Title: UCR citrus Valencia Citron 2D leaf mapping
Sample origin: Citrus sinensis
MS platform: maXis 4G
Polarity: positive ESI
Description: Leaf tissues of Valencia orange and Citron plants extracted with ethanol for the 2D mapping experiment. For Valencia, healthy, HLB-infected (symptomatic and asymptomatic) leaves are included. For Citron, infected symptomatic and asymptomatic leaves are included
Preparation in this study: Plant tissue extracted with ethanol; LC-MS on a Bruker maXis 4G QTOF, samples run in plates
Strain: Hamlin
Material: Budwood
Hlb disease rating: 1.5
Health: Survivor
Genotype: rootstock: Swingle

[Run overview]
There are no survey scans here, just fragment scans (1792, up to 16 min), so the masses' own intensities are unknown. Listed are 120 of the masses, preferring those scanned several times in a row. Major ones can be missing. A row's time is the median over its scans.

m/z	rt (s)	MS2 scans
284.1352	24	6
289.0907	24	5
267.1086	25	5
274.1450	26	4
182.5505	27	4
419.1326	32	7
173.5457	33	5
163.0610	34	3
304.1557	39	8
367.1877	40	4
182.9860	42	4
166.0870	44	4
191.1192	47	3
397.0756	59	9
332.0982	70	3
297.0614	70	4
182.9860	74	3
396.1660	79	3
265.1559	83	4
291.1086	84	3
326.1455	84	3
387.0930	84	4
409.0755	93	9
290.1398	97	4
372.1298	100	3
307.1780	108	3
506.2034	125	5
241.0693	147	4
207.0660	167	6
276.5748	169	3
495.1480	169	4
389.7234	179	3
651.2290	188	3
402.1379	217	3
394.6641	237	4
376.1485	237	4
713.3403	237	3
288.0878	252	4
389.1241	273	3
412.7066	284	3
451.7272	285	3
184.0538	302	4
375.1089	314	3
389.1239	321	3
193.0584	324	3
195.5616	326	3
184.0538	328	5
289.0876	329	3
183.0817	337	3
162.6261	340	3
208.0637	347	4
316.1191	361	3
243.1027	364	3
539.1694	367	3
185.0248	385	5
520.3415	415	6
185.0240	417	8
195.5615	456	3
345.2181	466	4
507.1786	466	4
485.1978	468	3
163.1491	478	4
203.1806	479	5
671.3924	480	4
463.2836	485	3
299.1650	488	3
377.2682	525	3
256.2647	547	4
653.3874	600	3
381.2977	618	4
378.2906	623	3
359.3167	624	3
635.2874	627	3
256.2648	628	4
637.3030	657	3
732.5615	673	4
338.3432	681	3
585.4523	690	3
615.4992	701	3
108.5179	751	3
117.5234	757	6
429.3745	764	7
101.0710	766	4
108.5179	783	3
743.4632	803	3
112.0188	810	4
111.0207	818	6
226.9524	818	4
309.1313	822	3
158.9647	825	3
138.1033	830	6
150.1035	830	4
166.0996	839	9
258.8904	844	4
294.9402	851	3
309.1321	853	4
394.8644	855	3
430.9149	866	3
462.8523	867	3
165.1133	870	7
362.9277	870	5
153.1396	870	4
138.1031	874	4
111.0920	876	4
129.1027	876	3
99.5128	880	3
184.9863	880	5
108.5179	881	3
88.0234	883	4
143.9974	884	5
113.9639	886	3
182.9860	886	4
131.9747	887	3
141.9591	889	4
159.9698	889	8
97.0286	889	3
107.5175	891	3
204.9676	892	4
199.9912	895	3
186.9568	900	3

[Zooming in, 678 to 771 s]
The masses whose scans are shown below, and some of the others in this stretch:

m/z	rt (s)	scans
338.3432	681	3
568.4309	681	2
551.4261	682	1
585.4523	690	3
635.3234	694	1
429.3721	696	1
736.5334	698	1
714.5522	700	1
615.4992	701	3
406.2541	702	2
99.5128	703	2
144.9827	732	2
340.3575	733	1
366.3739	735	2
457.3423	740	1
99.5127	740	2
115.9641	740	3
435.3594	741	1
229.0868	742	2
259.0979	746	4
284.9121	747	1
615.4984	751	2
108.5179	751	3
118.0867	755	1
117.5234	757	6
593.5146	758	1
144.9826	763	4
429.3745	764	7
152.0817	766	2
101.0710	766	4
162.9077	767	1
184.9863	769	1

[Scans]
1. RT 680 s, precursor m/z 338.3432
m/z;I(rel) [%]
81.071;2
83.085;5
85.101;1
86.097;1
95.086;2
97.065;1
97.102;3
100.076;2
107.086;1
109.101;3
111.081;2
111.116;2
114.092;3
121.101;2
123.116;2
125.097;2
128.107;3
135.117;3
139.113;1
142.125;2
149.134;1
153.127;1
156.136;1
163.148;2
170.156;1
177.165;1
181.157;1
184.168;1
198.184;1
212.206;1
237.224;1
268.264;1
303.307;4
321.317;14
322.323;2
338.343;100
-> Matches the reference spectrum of FA 22:1 amide: C22H43NO, ion [M+H]+. The chain is known only by its carbons and double bonds.
Assigned peaks: 81.071 C6H9+; 83.085 C6H11+; 85.101 C6H13+; 95.086 C7H11+; 97.065 C6H9O+; 97.102 C7H13+; 100.076 C5H10NO+; 107.086 C8H11+; 109.101 C8H13+; 111.081 C7H11O+; 111.116 C8H15+; 114.092 C6H12NO+; 121.101 C9H13+; 123.116 C9H15+; 125.097 C8H13O+; 128.107 C7H14NO+; 135.117 C10H15+; 139.113 C9H15O+; 153.127 C10H17O+; 163.148 C12H19+; 177.165 C13H21+; 198.184 C12H24NO+; 268.264 C17H34NO+ (loss of C5H10); 321.317 C22H41O+ (loss of NH3); 338.343 C22H44NO+ (precursor)

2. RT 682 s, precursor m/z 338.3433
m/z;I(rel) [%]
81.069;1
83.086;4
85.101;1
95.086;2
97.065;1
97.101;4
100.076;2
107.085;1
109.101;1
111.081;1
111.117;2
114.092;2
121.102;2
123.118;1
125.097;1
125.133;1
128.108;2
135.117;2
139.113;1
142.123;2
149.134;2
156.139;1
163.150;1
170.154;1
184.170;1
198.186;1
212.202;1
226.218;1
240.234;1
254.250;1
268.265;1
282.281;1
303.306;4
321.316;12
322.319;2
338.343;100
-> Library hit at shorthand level: FA 22:1 amide | C22H43NO | [M+H]+. Class: fatty acid amide.
Assigned peaks: 81.069 C6H9+; 83.086 C6H11+; 85.101 C6H13+; 95.086 C7H11+; 97.065 C6H9O+; 97.101 C7H13+; 100.076 C5H10NO+; 107.085 C8H11+; 109.101 C8H13+; 111.081 C7H11O+; 111.117 C8H15+; 114.092 C6H12NO+; 121.102 C9H13+; 123.118 C9H15+; 125.097 C8H13O+; 125.133 C9H17+; 128.108 C7H14NO+; 135.117 C10H15+; 142.123 C8H16NO+; 149.134 C11H17+; 156.139 C9H18NO+; 170.154 C10H20NO+; 184.170 C11H22NO+; 198.186 C12H24NO+; 212.202 C13H26NO+; 226.218 C14H28NO+; 254.250 C16H32NO+ (loss of C6H12); 268.265 C17H34NO+ (loss of C5H10); 282.281 C18H36NO+ (loss of C4H8); 303.306 C22H39+ (loss of H2O + NH3); 321.316 C22H41O+ (loss of NH3); 338.343 C22H44NO+ (precursor)

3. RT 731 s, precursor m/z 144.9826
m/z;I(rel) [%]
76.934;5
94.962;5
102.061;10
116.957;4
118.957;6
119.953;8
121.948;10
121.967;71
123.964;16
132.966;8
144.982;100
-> Tentative composition C5H2N2NaS+. A better scan would help confirm this.

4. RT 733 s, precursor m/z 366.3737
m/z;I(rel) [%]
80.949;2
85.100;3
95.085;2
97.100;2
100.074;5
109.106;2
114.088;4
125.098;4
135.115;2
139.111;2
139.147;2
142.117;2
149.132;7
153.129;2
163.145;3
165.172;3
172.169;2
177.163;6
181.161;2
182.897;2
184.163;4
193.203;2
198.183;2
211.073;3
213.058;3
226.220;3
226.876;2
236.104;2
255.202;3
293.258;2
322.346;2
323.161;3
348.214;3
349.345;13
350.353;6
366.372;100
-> Tentative composition C24H48NO+.

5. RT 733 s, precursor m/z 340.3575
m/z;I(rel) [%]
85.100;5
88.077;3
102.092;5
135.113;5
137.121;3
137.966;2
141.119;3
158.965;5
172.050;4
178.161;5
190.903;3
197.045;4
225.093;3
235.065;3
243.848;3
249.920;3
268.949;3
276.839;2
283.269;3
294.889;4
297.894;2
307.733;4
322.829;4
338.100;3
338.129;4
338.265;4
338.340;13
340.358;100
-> Tentative composition C22H46NO+.

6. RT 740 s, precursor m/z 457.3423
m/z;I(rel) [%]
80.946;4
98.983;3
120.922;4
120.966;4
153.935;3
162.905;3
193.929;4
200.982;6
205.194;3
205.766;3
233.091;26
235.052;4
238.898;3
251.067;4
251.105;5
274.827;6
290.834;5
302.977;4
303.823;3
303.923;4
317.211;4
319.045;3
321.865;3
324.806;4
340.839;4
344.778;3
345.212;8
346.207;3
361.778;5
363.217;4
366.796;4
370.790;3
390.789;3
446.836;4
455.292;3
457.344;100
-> Tentatively Tris(2-ethylhexyl)phosphate, CCCCC(CC)COP(=O)(OCC(CC)CCCC)OCC(CC)CCCC (C24H51O4P, [M+Na]+).

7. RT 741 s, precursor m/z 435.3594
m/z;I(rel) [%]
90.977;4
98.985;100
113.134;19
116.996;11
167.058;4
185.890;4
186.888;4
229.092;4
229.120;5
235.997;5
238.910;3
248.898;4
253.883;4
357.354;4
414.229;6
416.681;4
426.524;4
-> Appears at about the same time as scan 6, and the two masses fit one molecule, C24H51O4P, as [M+Na]+ there and [M+H]+ here. Tentatively Tris(2-ethylhexyl)phosphate, CCCCC(CC)COP(=O)(OCC(CC)CCCC)OCC(CC)CCCC (C24H51O4P, [M+H]+). Estimated probability 0.52. Class: Organic phosphoric acids and derivatives. A better scan would help confirm this.
Assigned peaks: 98.985 H4O4P+
Candidates for C24H51O4P [M+H]+, with the chance of each: Tris(2-ethylhexyl)phosphate, CCCCC(CC)COP(=O)(OCC(CC)CCCC)OCC(CC)CCCC 0.52; not listed 0.48

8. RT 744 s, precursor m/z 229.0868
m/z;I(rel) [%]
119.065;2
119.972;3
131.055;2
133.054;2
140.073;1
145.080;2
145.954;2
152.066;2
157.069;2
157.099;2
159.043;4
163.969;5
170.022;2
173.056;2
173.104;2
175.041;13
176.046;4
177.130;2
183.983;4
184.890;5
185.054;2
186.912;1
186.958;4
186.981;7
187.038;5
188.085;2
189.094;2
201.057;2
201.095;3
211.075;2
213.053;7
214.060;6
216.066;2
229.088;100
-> Mass differences fit H2O to 211.075, C3H6 to 187.038.

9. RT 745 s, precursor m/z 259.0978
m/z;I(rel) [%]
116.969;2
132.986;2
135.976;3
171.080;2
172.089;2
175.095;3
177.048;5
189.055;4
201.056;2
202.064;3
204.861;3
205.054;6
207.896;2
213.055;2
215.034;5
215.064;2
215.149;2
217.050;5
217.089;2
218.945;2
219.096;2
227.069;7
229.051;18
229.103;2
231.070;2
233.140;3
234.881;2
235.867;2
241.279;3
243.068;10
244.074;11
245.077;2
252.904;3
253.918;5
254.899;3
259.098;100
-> Tentative composition C15H15O4+.

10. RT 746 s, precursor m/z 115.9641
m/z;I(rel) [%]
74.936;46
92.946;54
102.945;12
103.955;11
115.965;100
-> Likely inorganic or metal-containing ion. Estimated probability 0.80.

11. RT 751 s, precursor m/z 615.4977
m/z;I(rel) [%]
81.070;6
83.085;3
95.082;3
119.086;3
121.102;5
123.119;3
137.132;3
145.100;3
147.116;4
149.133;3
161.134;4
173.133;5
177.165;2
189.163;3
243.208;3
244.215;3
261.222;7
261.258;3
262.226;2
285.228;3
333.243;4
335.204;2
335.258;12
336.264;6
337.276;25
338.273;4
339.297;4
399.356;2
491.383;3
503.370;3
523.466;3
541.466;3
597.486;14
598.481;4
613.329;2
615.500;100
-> Likely formula C39H66O5 ([M+H]+, ion C39H67O5+). Estimated probability 0.95. Class: Glycerolipids.
Assigned peaks: 81.070 C6H9+; 83.085 C6H11+; 119.086 C9H11+; 121.102 C9H13+; 137.132 C10H17+; 145.100 C11H13+; 147.116 C11H15+; 149.133 C11H17+; 173.133 C13H17+; 177.165 C13H21+; 189.163 C14H21+; 243.208 C18H27+; 261.222 C18H29O+; 261.258 C19H33+; 333.243 C21H33O3+; 335.258 C21H35O3+; 337.276 C21H37O3+; 503.370 C31H51O5+; 541.466 C36H61O3+ (loss of C3H6O2); 597.486 C39H65O4+ (loss of H2O); 615.500 C39H67O5+ (precursor)

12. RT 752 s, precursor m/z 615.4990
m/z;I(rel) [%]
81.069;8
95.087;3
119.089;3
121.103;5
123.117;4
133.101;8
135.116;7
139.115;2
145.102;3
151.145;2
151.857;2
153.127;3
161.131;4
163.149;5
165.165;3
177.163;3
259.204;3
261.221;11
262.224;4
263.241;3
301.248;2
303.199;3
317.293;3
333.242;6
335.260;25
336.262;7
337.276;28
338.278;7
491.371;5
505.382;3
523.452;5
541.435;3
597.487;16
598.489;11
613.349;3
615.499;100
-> Likely formula C39H66O5 ([M+H]+, ion C39H67O5+). Estimated probability 0.93. Class: Glycerolipids.
Assigned peaks: 81.069 C6H9+; 123.117 C9H15+; 133.101 C10H13+; 135.116 C10H15+; 145.102 C11H13+; 153.127 C10H17O+; 161.131 C12H17+; 163.149 C12H19+; 165.165 C12H21+; 177.163 C13H21+; 259.204 C18H27O+; 261.221 C18H29O+; 333.242 C21H33O3+; 335.260 C21H35O3+; 337.276 C21H37O3+; 491.371 C30H51O5+; 523.452 C36H59O2+ (loss of C3H8O3); 597.487 C39H65O4+ (loss of H2O); 615.499 C39H67O5+ (precursor)

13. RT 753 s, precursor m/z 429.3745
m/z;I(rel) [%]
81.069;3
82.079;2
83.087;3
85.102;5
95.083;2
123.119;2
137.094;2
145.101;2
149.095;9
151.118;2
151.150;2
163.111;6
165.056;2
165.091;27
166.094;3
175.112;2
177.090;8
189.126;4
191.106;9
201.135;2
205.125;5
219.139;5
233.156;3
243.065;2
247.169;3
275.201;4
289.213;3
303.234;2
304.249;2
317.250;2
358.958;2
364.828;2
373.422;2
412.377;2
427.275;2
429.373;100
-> The ion is C29H49O2+. Estimated probability 0.98. Class: Prenol lipids.
Assigned peaks: 81.069 C6H9+; 83.087 C6H11+; 85.102 C6H13+; 145.101 C11H13+; 149.095 C10H13O+; 163.111 C11H15O+; 165.091 C10H13O2+; 175.112 C12H15O+; 177.090 C11H13O2+; 189.126 C13H17O+; 191.106 C12H15O2+; 219.139 C14H19O2+; 247.169 C16H23O2+; 275.201 C18H27O2+; 429.373 C29H49O2+ (precursor)
Candidates for C29H48O2 [M+H]+, with the chance of each: Cc1c(C)c2c(c(C)c1O)CCC(C)(C=CCC(C)CCCC(C)CCCC(C)C)O2 0.26; not listed 0.74

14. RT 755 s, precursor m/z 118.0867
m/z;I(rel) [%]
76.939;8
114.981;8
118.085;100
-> Tentative composition C5H12NO2+. A better scan would help confirm this.

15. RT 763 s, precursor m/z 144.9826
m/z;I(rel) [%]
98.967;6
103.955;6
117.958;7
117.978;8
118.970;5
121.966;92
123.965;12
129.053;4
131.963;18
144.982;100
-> Likely inorganic or metal-containing ion. Estimated probability 0.80.

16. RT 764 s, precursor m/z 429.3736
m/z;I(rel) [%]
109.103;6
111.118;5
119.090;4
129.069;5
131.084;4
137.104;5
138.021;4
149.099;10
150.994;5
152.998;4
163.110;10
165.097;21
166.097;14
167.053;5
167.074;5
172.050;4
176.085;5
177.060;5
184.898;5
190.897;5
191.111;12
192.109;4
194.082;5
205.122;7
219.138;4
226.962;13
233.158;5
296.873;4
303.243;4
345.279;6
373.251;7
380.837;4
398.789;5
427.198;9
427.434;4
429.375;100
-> The ion is C29H49O2+. A better scan would help confirm this.

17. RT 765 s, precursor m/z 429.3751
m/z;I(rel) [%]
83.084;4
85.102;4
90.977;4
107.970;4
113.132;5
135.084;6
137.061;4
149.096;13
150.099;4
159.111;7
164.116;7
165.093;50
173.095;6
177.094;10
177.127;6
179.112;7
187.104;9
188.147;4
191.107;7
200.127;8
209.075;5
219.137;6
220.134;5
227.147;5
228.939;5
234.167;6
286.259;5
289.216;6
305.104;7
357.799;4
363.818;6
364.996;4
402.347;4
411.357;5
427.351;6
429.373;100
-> The ion is C29H49O2+. A better scan would help confirm this.

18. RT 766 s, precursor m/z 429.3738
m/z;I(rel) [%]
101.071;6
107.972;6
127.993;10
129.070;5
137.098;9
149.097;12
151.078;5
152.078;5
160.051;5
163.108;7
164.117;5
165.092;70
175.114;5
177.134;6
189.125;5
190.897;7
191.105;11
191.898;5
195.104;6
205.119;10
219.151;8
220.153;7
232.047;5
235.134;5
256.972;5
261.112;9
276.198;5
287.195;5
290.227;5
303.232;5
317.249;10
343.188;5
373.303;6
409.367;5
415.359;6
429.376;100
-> The ion is C29H49O2+. Estimated probability 0.94.
Assigned peaks: 129.070 C10H9+; 149.097 C10H13O+; 165.092 C10H13O2+; 191.105 C12H15O2+; 303.232 C20H31O2+; 317.249 C21H33O2+; 415.359 C28H47O2+ (loss of CH2); 429.376 C29H49O2+ (precursor)

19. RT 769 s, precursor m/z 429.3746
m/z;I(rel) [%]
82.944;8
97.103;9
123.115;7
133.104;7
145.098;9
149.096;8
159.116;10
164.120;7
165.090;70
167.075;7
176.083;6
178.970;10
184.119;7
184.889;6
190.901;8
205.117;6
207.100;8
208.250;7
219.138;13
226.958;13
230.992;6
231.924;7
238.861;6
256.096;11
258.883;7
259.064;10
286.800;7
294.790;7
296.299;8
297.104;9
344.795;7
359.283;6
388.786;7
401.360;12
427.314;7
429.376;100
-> The ion is C29H49O2+. A better scan would help confirm this.

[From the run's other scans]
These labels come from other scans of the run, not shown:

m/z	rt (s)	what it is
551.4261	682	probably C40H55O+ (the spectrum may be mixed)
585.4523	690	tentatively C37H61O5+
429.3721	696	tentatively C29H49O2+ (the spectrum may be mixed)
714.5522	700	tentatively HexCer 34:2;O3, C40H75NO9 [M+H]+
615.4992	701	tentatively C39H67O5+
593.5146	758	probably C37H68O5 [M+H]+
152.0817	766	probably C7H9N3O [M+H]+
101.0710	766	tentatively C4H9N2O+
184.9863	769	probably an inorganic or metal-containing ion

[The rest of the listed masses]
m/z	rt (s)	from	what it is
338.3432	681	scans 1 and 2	putatively FA 22:1 amide, C22H43NO [M+H]+, usually a lab contaminant
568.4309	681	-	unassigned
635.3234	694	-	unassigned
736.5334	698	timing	probably [M+Na]+ of the molecule that gives 714.5522 (tentatively HexCer 34:2;O3)
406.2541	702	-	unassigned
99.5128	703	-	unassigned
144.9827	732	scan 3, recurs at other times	tentatively C5H2N2NaS+ (perhaps background, or a peak's tail)
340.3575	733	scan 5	tentatively C22H46NO+
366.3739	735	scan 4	tentatively C24H48NO+
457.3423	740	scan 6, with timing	probably [M+Na]+ of the molecule that gives 435.3594 (tentatively Tris(2-ethylhexyl)phosphate), usually a lab contaminant
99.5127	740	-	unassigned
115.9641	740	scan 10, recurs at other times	probably an inorganic or metal-containing ion (perhaps background, or a peak's tail)
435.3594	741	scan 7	tentatively Tris(2-ethylhexyl)phosphate, C24H51O4P [M+H]+, usually a lab contaminant
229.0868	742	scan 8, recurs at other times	unassigned (perhaps background, or a peak's tail)
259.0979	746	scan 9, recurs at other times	tentatively C15H15O4+ (perhaps background, or a peak's tail)
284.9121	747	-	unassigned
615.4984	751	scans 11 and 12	probably C39H66O5 [M+H]+
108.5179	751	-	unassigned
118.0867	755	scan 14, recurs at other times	tentatively C5H12NO2+ (perhaps background, or a peak's tail)
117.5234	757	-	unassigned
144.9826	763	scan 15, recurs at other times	probably an inorganic or metal-containing ion (perhaps background, or a peak's tail)
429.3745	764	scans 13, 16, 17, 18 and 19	C29H49O2+
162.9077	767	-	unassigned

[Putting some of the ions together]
- At 700 s, 2 masses probably come from one molecule, tentatively HexCer 34:2;O3 (C40H75NO9): 714.5522 [M+H]+ and 736.5334 [M+Na]+.
- At 741 s, 2 masses probably come from one molecule, tentatively Tris(2-ethylhexyl)phosphate (C24H51O4P), usually a lab contaminant: 435.3594 [M+H]+ and 457.3423 [M+Na]+.